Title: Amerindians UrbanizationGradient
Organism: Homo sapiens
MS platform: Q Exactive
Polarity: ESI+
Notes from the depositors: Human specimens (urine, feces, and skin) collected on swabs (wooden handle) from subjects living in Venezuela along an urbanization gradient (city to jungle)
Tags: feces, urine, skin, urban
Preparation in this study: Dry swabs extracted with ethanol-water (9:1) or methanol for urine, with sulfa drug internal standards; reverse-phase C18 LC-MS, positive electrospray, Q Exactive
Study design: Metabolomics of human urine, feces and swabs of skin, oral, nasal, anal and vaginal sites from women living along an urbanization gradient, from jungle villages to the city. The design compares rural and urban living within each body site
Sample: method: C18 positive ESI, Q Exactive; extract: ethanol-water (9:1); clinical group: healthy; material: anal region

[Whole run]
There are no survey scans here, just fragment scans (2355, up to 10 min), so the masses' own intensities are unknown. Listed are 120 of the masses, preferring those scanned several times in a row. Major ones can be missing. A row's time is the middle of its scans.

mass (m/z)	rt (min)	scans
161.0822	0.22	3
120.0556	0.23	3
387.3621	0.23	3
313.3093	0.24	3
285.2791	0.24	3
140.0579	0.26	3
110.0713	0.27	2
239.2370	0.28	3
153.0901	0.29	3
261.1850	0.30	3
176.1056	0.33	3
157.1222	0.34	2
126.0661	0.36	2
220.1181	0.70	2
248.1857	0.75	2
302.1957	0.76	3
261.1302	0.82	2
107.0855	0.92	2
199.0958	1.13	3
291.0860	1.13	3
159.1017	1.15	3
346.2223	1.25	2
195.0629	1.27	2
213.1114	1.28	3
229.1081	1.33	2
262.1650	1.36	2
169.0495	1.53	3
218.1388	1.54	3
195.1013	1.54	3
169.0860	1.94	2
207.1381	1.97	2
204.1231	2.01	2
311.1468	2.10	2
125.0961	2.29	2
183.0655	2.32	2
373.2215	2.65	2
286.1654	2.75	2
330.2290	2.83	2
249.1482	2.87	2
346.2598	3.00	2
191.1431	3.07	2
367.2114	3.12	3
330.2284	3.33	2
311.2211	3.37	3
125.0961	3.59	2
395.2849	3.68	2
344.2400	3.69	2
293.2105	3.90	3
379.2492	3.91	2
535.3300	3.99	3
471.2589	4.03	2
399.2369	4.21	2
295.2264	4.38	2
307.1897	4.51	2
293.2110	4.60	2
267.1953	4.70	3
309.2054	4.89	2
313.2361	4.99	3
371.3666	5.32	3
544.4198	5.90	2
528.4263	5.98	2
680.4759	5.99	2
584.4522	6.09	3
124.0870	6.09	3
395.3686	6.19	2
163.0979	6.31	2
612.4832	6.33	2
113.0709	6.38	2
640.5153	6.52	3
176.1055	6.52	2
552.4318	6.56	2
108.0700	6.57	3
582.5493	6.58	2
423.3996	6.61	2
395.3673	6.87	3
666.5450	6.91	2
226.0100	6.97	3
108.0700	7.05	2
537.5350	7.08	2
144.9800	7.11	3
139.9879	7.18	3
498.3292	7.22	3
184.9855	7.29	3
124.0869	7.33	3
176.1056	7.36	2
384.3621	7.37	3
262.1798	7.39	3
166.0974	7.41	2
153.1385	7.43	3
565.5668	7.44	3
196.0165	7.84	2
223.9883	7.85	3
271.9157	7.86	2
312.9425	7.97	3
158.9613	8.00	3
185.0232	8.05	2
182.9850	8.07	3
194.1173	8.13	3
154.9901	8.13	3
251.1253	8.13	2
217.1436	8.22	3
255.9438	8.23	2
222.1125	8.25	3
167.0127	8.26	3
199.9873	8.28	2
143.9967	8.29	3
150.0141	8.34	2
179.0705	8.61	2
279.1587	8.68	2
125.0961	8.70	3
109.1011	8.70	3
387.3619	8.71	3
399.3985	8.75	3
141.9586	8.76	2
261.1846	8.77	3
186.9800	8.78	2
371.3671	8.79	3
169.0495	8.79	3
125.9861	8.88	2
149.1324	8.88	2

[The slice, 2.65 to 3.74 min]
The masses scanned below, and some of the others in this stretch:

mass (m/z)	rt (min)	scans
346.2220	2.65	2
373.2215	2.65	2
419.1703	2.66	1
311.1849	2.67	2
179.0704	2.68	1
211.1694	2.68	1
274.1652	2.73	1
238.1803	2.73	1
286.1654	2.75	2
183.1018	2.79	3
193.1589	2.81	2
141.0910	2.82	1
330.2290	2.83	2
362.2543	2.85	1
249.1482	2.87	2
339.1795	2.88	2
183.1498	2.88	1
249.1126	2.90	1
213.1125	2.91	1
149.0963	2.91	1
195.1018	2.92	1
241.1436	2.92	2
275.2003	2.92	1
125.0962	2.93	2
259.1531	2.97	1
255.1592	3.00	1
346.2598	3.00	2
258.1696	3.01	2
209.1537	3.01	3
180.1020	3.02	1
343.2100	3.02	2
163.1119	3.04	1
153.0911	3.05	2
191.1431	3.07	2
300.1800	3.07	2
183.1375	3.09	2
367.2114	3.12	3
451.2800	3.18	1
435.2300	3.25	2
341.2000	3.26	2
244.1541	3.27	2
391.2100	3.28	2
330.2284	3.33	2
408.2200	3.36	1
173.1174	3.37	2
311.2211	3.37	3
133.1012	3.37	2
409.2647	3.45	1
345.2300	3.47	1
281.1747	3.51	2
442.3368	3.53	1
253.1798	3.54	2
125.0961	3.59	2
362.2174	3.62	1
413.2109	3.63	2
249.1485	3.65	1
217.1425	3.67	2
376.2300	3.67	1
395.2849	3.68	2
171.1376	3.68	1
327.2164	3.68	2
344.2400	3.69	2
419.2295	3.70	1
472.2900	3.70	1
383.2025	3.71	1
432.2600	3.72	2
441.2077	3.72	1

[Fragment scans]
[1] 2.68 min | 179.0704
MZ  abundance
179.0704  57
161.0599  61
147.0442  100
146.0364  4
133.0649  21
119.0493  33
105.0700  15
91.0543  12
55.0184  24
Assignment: Putatively Coniferyl aldehyde (C10H10O3, [M+H]+): COc1cc(C=CC=O)ccc1O. Belongs to Benzenoids / Phenols.
Peak formulas, by exact mass: 55.0184 C3H3O+; 91.0543 C7H7+ benzyl/tropylium; 105.0700 C8H9+ (loss of C2H2O3); 119.0493 C8H7O+ (loss of C2H4O2); 133.0649 C9H9O+ (loss of CH2O2); 147.0442 C9H7O2+ coumaroyl acylium; 161.0599 C10H9O2+ (loss of H2O); 179.0704 precursor

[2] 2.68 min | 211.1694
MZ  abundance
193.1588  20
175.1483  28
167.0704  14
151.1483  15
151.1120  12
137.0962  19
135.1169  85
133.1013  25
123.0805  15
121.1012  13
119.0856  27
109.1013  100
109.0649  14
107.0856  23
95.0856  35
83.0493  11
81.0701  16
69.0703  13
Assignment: Likely formula C13H22O2 ([M+H]+, ion C13H23O2+). (p = 0.83).
Peak formulas, by exact mass: 69.0703 C5H9+; 81.0701 C6H9+; 83.0493 C5H7O+; 95.0856 C7H11+; 107.0856 C8H11+; 109.0649 C7H9O+; 109.1013 C8H13+; 135.1169 C10H15+ (loss of C3H8O2); 137.0962 C9H13O+ (loss of C4H10O); 151.1120 C10H15O+ (loss of C3H8O); 151.1483 C11H19+ (loss of C2H4O2); 175.1483 C13H19+ (loss of 2 H2O); 193.1588 C13H21O+ (loss of H2O)

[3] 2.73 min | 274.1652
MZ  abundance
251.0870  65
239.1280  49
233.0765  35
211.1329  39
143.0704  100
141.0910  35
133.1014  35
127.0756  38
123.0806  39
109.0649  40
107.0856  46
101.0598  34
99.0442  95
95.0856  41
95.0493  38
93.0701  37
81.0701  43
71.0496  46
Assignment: Composition C13H24NO5+; not identified further. (p = 0.95).
Peak formulas, by exact mass: 71.0496 C4H7O+; 81.0701 C6H9+; 93.0701 C7H9+; 95.0493 C6H7O+; 95.0856 C7H11+; 99.0442 C5H7O2+; 101.0598 C5H9O2+; 107.0856 C8H11+; 109.0649 C7H9O+; 127.0756 C7H11O2+; 141.0910 C8H13O2+; 143.0704 C7H11O3+; 211.1329 C12H19O3+ (loss of CH5NO2); 239.1280 C13H19O4+ (loss of H2O + NH3)

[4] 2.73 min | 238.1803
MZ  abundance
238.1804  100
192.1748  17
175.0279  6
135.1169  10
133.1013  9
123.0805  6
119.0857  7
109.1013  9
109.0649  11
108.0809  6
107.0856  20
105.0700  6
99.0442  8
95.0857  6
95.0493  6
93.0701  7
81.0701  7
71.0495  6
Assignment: Best ion formula, uncertain: C14H24NO2+. (p = 0.80).
Peak formulas, by exact mass: 71.0495 C4H7O+; 81.0701 C6H9+; 93.0701 C7H9+; 95.0493 C6H7O+; 95.0857 C7H11+; 99.0442 C5H7O2+; 105.0700 C8H9+; 107.0856 C8H11+; 108.0809 C7H10N+; 109.0649 C7H9O+; 109.1013 C8H13+; 119.0857 C9H11+; 135.1169 C10H15+; 192.1748 C13H22N+ (loss of CH2O2); 238.1804 precursor

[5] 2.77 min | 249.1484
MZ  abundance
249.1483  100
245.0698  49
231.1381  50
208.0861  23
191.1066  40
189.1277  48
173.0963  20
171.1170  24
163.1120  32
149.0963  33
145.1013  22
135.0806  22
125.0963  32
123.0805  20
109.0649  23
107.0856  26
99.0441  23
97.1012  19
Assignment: Composition C15H21O3+; not identified further. (p = 0.95).
Peak formulas, by exact mass: 97.1012 C7H13+; 99.0441 C5H7O2+; 107.0856 C8H11+; 109.0649 C7H9O+; 145.1013 C11H13+; 163.1120 C11H15O+ (loss of C4H6O2); 171.1170 C13H15+ (loss of C2H6O3); 173.0963 C12H13O+ (loss of C3H8O2); 189.1277 C13H17O+ (loss of C2H4O2); 191.1066 C12H15O2+ (loss of C3H6O); 231.1381 C15H19O2+ (loss of H2O); 249.1483 precursor

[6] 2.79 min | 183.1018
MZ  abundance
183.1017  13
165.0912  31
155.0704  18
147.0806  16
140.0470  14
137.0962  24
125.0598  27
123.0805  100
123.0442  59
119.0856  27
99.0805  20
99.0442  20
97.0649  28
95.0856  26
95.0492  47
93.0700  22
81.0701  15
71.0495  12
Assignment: Composition C10H15O3+; not identified further. (p = 1.00).
Peak formulas, by exact mass: 71.0495 C4H7O+; 81.0701 C6H9+; 93.0700 C7H9+ (loss of C3H6O3); 95.0492 C6H7O+ (loss of C4H8O2); 95.0856 C7H11+ (loss of C3H4O3); 97.0649 C6H9O+ (loss of C4H6O2); 99.0442 C5H7O2+ (loss of C5H8O); 99.0805 C6H11O+ (loss of C4H4O2); 119.0856 C9H11+ (loss of CH2O2 + H2O); 123.0442 C7H7O2+ (loss of C3H8O); 125.0598 C7H9O2+ (loss of C3H6O); 137.0962 C9H13O+ (loss of CH2O2); 140.0470 C7H8O3+•; 147.0806 C10H11O+ (loss of 2 H2O); 155.0704 C8H11O3+ (loss of C2H4); 165.0912 C10H13O2+ (loss of H2O); 183.1017 precursor

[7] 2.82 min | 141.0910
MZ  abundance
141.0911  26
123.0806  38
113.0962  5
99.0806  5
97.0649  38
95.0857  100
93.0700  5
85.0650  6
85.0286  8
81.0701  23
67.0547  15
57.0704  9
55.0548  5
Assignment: Composition C8H13O2+; not identified further. (p = 1.00).
Peak formulas, by exact mass: 55.0548 C4H7+ (loss of C4H6O2); 57.0704 C4H9+ (loss of C4H4O2); 67.0547 C5H7+ (loss of C3H6O2); 81.0701 C6H9+ (loss of C2H4O2); 85.0286 C4H5O2+ (loss of C4H8); 85.0650 C5H9O+ (loss of C3H4O); 93.0700 C7H9+ (loss of CH4O2); 95.0857 C7H11+ (loss of CH2O2); 97.0649 C6H9O+ (loss of C2H4O); 99.0806 C6H11O+ (loss of C2H2O); 113.0962 C7H13O+ (loss of CO); 141.0911 precursor

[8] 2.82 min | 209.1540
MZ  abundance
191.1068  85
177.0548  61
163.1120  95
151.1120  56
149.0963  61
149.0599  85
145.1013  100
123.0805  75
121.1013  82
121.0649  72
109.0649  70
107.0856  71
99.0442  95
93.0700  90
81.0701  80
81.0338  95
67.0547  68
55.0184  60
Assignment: Composition C13H21O2+; not identified further. (p = 1.00).
Peak formulas, by exact mass: 55.0184 C3H3O+; 67.0547 C5H7+; 81.0338 C5H5O+; 81.0701 C6H9+; 93.0700 C7H9+; 99.0442 C5H7O2+; 107.0856 C8H11+; 109.0649 C7H9O+; 121.0649 C8H9O+ (loss of C5H12O); 145.1013 C11H13+; 151.1120 C10H15O+ (loss of C3H6O); 163.1120 C11H15O+ (loss of C2H6O)

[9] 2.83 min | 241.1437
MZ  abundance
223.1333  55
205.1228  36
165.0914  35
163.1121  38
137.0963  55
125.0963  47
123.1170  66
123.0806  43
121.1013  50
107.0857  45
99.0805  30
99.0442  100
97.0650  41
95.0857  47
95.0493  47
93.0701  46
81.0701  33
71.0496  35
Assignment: Composition C13H21O4+; not identified further. (p = 0.99).
Peak formulas, by exact mass: 71.0496 C4H7O+; 81.0701 C6H9+; 93.0701 C7H9+; 95.0493 C6H7O+; 95.0857 C7H11+; 97.0650 C6H9O+; 99.0442 C5H7O2+; 99.0805 C6H11O+; 107.0857 C8H11+; 123.1170 C9H15+; 137.0963 C9H13O+; 163.1121 C11H15O+ (loss of C2H6O3); 165.0914 C10H13O2+ (loss of C3H8O2); 205.1228 C13H17O2+ (loss of 2 H2O); 223.1333 C13H19O3+ (loss of H2O)

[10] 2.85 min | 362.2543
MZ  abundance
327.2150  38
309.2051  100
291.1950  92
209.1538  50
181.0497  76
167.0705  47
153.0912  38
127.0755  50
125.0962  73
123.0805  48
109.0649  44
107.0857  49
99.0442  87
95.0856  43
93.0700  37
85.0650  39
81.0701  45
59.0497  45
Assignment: Likely formula C18H32O6 ([M+NH4]+, ion C18H36NO6+). (p = 0.98).
Peak formulas, by exact mass: 59.0497 C3H7O+; 81.0701 C6H9+; 85.0650 C5H9O+; 93.0700 C7H9+; 95.0856 C7H11+; 99.0442 C5H7O2+; 107.0857 C8H11+; 109.0649 C7H9O+; 127.0755 C7H11O2+; 153.0912 C9H13O2+; 167.0705 C9H11O3+; 181.0497 C9H9O4+; 291.1950 C18H27O3+; 309.2051 C18H29O4+ (loss of 2 H2O + NH3); 327.2150 C18H31O5+ (loss of H2O + NH3)
Structure candidates for C18H32O6 [M+NH4]+, most likely first: delta14-10-PhytoF, CCC(O)C=CC1OC(C(O)CCCCCCCC(=O)O)CC1O (0.06); delta14-9-PhytoF, CCC(O)C=CC(O)C1CC(O)C(CCCCCCCC(=O)O)O1 (0.05); FA 18:2+4O, CCC(O)C1CC(O)C(C=CC(O)CCCCCCCC(=O)O)O1 (0.04); not listed (0.85)

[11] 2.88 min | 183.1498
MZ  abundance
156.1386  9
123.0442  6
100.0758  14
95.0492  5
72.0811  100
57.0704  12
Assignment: Likely formula C10H18N2O ([M+H]+, ion C10H19N2O+). (p = 0.98).
Peak formulas, by exact mass: 57.0704 C4H9+; 72.0811 C4H10N+; 95.0492 C6H7O+ (loss of C4H12N2); 100.0758 C5H10NO+ (loss of C5H9N); 156.1386 C9H18NO+ (loss of HCN)

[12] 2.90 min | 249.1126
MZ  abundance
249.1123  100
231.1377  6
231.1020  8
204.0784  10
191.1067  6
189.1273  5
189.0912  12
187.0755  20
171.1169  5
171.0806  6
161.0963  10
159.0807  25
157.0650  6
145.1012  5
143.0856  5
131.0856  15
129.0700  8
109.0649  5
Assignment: Composition C14H17O4+; not identified further. (p = 1.00).
Peak formulas, by exact mass: 109.0649 C7H9O+; 129.0700 C10H9+; 131.0856 C10H11+; 143.0856 C11H11+; 145.1012 C11H13+; 157.0650 C11H9O+ (loss of C3H8O3); 159.0807 C11H11O+ (loss of C3H6O3); 161.0963 C11H13O+ (loss of C3H4O3); 171.0806 C12H11O+ (loss of C2H6O3); 171.1169 C13H15+ (loss of CH2O4); 187.0755 C12H11O2+ (loss of C2H6O2); 189.0912 C12H13O2+ (loss of C2H4O2); 191.1067 C12H15O2+ (loss of C2H2O2); 204.0784 C12H12O3+•; 231.1020 C14H15O3+ (loss of H2O); 249.1123 precursor

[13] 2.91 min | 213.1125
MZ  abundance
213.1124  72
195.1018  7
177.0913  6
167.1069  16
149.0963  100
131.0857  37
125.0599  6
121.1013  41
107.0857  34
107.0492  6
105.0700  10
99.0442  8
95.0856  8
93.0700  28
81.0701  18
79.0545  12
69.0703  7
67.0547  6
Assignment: Level 3: related to FA 12:2;O2, with -CH4 (-16.0313 Da). (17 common, 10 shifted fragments) That gives C11H16O4 ([M+H]+). Treat the relationship as a lead only.
Peak formulas, by exact mass: 67.0547 C5H7+; 69.0703 C5H9+; 79.0545 C6H7+; 81.0701 C6H9+; 93.0700 C7H9+; 95.0856 C7H11+; 105.0700 C8H9+; 107.0492 C7H7O+; 107.0857 C8H11+; 125.0599 C7H9O2+ (loss of C4H8O2); 131.0857 C10H11+; 167.1069 C10H15O2+ (loss of CH2O2); 177.0913 C11H13O2+ (loss of 2 H2O); 213.1124 precursor

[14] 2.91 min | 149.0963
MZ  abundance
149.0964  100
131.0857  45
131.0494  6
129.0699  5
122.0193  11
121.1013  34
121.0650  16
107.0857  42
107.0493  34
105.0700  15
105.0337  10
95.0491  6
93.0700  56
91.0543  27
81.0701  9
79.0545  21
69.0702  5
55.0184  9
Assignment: Composition C10H13O+; not identified further. (p = 1.00).
Peak formulas, by exact mass: 55.0184 C3H3O+ (loss of C7H10); 69.0702 C5H9+ (loss of C5H4O); 79.0545 C6H7+ (loss of C4H6O); 81.0701 C6H9+ (loss of C4H4O); 91.0543 C7H7+ (loss of C3H6O); 93.0700 C7H9+ (loss of C3H4O); 95.0491 C6H7O+ (loss of C4H6); 105.0337 C7H5O+ (loss of C3H8); 105.0700 C8H9+ (loss of C2H4O); 107.0493 C7H7O+ (loss of C3H6); 107.0857 C8H11+ (loss of C2H2O); 121.0650 C8H9O+ (loss of C2H4); 131.0857 C10H11+ (loss of H2O)

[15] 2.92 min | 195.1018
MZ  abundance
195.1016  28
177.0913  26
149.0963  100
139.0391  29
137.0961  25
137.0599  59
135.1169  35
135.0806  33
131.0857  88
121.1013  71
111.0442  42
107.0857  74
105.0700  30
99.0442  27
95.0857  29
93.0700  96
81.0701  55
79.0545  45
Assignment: Comes out with scan 13, and together they fit one molecule, C11H16O4, as [M+H]+ there and [M+H-H2O]+ here. That would make the ion C11H15O3+.
Peak formulas, by exact mass: 79.0545 C6H7+; 81.0701 C6H9+; 93.0700 C7H9+; 95.0857 C7H11+; 99.0442 C5H7O2+ (loss of C6H8O); 105.0700 C8H9+ (loss of C3H6O3); 107.0857 C8H11+ (loss of C3H4O3); 111.0442 C6H7O2+ (loss of C5H8O); 131.0857 C10H11+ (loss of CH2O2 + H2O); 137.0599 C8H9O2+ (loss of C3H6O); 137.0961 C9H13O+ (loss of C2H2O2); 139.0391 C7H7O3+ (loss of C4H8); 177.0913 C11H13O2+ (loss of H2O); 195.1016 precursor

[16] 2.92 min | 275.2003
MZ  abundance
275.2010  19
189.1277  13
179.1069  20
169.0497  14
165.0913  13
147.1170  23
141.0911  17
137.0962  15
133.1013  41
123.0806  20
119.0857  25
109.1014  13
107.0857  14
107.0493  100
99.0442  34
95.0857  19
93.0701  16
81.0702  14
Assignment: Composition C18H27O2+; not identified further. (p = 1.00).
Peak formulas, by exact mass: 81.0702 C6H9+; 93.0701 C7H9+; 95.0857 C7H11+; 99.0442 C5H7O2+; 107.0493 C7H7O+; 107.0857 C8H11+; 109.1014 C8H13+; 119.0857 C9H11+; 137.0962 C9H13O+; 141.0911 C8H13O2+; 147.1170 C11H15+; 165.0913 C10H13O2+; 179.1069 C11H15O2+ (loss of C7H12); 189.1277 C13H17O+ (loss of C5H10O); 275.2010 precursor

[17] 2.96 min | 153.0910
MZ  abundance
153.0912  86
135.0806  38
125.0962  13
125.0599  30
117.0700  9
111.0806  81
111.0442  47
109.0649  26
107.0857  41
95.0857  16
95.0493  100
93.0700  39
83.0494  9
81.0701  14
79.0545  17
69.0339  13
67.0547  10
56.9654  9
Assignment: Composition C9H13O2+; not identified further. (p = 1.00).
Peak formulas, by exact mass: 67.0547 C5H7+ (loss of C4H6O2); 69.0339 C4H5O+ (loss of C5H8O); 79.0545 C6H7+ (loss of C3H6O2); 81.0701 C6H9+ (loss of C3H4O2); 83.0494 C5H7O+ (loss of C4H6O); 93.0700 C7H9+ (loss of C2H4O2); 95.0493 C6H7O+ (loss of C3H6O); 95.0857 C7H11+ (loss of C2H2O2); 107.0857 C8H11+ (loss of CH2O2); 109.0649 C7H9O+ (loss of C2H4O); 111.0442 C6H7O2+ (loss of C3H6); 111.0806 C7H11O+ (loss of C2H2O); 117.0700 C9H9+ (loss of 2 H2O); 125.0599 C7H9O2+ (loss of C2H4); 153.0912 precursor

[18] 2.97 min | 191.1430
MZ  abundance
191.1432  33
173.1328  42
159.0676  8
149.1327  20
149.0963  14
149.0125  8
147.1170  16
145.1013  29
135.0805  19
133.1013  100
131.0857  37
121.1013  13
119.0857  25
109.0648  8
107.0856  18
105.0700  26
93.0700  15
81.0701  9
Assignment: Composition C13H19O+; not identified further. (p = 1.00).
Peak formulas, by exact mass: 81.0701 C6H9+; 93.0700 C7H9+ (loss of C6H10O); 105.0700 C8H9+ (loss of C5H10O); 107.0856 C8H11+ (loss of C5H8O); 109.0648 C7H9O+ (loss of C6H10); 119.0857 C9H11+ (loss of C4H8O); 131.0857 C10H11+ (loss of C3H8O); 145.1013 C11H13+ (loss of C2H6O); 147.1170 C11H15+ (loss of C2H4O); 149.1327 C11H17+ (loss of C2H2O); 173.1328 C13H17+ (loss of H2O); 191.1432 precursor

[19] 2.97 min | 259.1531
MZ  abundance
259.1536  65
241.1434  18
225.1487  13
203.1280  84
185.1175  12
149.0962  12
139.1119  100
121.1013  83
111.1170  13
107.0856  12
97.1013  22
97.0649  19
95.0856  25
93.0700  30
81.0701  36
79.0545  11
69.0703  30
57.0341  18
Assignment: Best ion formula, uncertain: C13H23O5+. (p = 0.88).
Peak formulas, by exact mass: 57.0341 C3H5O+; 69.0703 C5H9+; 79.0545 C6H7+; 81.0701 C6H9+; 93.0700 C7H9+; 95.0856 C7H11+; 97.0649 C6H9O+; 97.1013 C7H13+; 107.0856 C8H11+; 111.1170 C8H15+; 139.1119 C9H15O+; 185.1175 C10H17O3+ (loss of C3H6O2); 203.1280 C10H19O4+ (loss of C3H4O); 241.1434 C13H21O4+ (loss of H2O); 259.1536 precursor
Structure candidates for C13H22O5 [M+H]+, most likely first: 10-(oxiran-2-ylmethoxy)-10-oxodecanoic acid, O=C(O)CCCCCCCCC(=O)OCC1CO1 (0.25); not listed (0.75)

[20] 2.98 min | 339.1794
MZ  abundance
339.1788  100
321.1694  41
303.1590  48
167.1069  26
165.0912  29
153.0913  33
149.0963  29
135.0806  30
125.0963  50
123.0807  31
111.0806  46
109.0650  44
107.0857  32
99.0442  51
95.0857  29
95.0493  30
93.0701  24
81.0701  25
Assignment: Composition C18H27O6+; not identified further. (p = 0.99).
Peak formulas, by exact mass: 81.0701 C6H9+; 93.0701 C7H9+; 95.0493 C6H7O+; 95.0857 C7H11+; 99.0442 C5H7O2+; 107.0857 C8H11+; 109.0650 C7H9O+; 111.0806 C7H11O+; 153.0913 C9H13O2+; 165.0912 C10H13O2+; 167.1069 C10H15O2+; 303.1590 C18H23O4+ (loss of 2 H2O); 321.1694 C18H25O5+ (loss of H2O); 339.1788 precursor

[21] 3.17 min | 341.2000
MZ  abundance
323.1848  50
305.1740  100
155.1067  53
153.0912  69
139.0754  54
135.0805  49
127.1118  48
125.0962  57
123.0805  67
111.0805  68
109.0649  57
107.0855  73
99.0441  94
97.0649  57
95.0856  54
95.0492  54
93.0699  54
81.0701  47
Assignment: Low-mass fragments fit 107.0855 C8H11+, 95.0856 C7H11+, 93.0699 C7H9+, 81.0701 C6H9+.

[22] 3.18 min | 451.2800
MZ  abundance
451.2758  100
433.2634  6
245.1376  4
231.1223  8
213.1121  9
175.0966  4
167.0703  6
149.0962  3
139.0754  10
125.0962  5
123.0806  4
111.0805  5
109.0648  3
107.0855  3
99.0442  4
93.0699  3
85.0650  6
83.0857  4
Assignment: Ranked ion formulas (unconfirmed): C24H39N2O6+ 0.24. Low-mass fragments fit 107.0855 C8H11+, 93.0699 C7H9+, 83.0857 C6H11+.

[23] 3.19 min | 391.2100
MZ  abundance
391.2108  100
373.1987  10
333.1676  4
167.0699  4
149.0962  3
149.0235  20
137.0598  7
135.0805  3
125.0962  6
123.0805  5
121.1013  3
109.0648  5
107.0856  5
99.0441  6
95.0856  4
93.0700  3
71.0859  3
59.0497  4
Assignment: Best ion formula, uncertain: C20H32NaO6+. (p = 0.56).
Peak formulas, by exact mass: 59.0497 C3H7O+; 71.0859 C5H11+; 93.0700 C7H9+; 95.0856 C7H11+; 99.0441 C5H7O2+; 107.0856 C8H11+; 109.0648 C7H9O+; 137.0598 C8H9O2+; 149.0235 C8H5O3+; 167.0699 C9H11O3+; 333.1676 C17H26NaO5+ (loss of C3H6O); 373.1987 C20H30NaO5+ (loss of H2O); 391.2108 precursor

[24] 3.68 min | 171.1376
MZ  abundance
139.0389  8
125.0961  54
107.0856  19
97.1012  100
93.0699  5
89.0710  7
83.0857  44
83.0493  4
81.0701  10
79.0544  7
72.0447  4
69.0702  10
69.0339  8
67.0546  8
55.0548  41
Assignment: Composition C10H19O2+; not identified further. (p = 1.00).
Peak formulas, by exact mass: 55.0548 C4H7+; 67.0546 C5H7+; 69.0339 C4H5O+; 69.0702 C5H9+; 79.0544 C6H7+; 81.0701 C6H9+ (loss of C4H10O2); 83.0493 C5H7O+ (loss of C5H12O); 83.0857 C6H11+ (loss of C4H8O2); 93.0699 C7H9+; 97.1012 C7H13+ (loss of C3H6O2); 107.0856 C8H11+

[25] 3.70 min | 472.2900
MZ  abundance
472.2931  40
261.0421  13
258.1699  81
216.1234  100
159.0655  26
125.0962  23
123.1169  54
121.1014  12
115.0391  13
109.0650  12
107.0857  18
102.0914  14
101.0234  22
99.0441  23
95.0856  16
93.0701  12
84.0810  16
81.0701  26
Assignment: Composition C24H42NO8+; not identified further. (p = 0.99).
Peak formulas, by exact mass: 81.0701 C6H9+; 93.0701 C7H9+; 95.0856 C7H11+; 99.0441 C5H7O2+; 101.0234 C4H5O3+; 107.0857 C8H11+; 109.0650 C7H9O+; 115.0391 C5H7O3+; 123.1169 C9H15+; 159.0655 C7H11O4+; 216.1234 C10H18NO4+; 258.1699 C13H24NO4+; 472.2931 precursor

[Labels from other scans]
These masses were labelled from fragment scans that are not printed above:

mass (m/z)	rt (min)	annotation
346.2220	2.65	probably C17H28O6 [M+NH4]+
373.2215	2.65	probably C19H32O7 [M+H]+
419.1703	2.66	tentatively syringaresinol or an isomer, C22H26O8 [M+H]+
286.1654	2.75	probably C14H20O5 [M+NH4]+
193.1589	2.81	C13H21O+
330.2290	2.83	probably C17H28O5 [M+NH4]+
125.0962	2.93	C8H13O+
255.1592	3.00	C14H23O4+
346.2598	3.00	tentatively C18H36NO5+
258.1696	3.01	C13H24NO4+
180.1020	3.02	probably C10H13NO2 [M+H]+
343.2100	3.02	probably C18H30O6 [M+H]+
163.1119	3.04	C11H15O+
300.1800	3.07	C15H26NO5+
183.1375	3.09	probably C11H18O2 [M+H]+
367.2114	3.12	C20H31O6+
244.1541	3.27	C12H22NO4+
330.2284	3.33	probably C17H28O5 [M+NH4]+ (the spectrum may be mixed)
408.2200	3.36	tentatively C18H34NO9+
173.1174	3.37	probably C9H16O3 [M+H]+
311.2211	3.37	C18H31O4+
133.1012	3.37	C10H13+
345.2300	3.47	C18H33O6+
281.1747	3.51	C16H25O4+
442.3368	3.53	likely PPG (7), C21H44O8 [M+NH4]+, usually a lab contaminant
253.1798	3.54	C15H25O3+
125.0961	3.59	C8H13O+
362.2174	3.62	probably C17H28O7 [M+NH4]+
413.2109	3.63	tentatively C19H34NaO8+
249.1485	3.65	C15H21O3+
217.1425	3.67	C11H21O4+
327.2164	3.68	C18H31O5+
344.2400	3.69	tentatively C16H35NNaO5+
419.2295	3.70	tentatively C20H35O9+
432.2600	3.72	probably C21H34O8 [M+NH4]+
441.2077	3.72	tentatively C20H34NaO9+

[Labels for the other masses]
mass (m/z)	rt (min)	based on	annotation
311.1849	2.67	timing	probably [M+H-H2O]+ of the molecule that gives 346.2220 (C17H28O6)
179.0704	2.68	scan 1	putatively Coniferyl aldehyde, C10H10O3 [M+H]+
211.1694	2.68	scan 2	probably C13H22O2 [M+H]+
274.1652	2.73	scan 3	C13H24NO5+
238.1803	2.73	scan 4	tentatively C14H24NO2+
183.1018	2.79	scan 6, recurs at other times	C10H15O3+ (perhaps background, or a peak's tail)
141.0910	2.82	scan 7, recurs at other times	C8H13O2+ (perhaps background, or a peak's tail)
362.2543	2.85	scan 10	probably C18H32O6 [M+NH4]+
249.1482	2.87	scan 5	C15H21O3+
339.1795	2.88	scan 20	C18H27O6+
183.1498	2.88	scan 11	probably C10H18N2O [M+H]+
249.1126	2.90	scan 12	C14H17O4+
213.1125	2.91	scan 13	probably C11H16O4 [M+H]+
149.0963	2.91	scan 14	C10H13O+
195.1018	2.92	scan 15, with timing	probably [M+H-H2O]+ of the molecule that gives 213.1125 (C11H16O4)
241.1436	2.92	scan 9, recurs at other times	C13H21O4+ (perhaps background, or a peak's tail)
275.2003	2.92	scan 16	C18H27O2+
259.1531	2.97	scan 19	tentatively C13H23O5+
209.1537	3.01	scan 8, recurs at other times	C13H21O2+ (perhaps background, or a peak's tail)
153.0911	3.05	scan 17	C9H13O2+
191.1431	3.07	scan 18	C13H19O+
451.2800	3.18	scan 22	no label
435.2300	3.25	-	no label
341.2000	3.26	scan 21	no label
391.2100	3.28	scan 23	tentatively C20H32NaO6+
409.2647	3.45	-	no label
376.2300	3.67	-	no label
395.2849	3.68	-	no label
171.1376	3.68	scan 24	C10H19O2+
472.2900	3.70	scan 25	C24H42NO8+
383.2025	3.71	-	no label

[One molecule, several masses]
- At 2.65 min, 2 masses probably come from one molecule, C17H28O6: 346.2220 [M+NH4]+ and 311.1849 [M+H-H2O]+.
- At 2.91 min, 2 masses probably come from one molecule, C11H16O4: 213.1125 [M+H]+ and 195.1018 [M+H-H2O]+.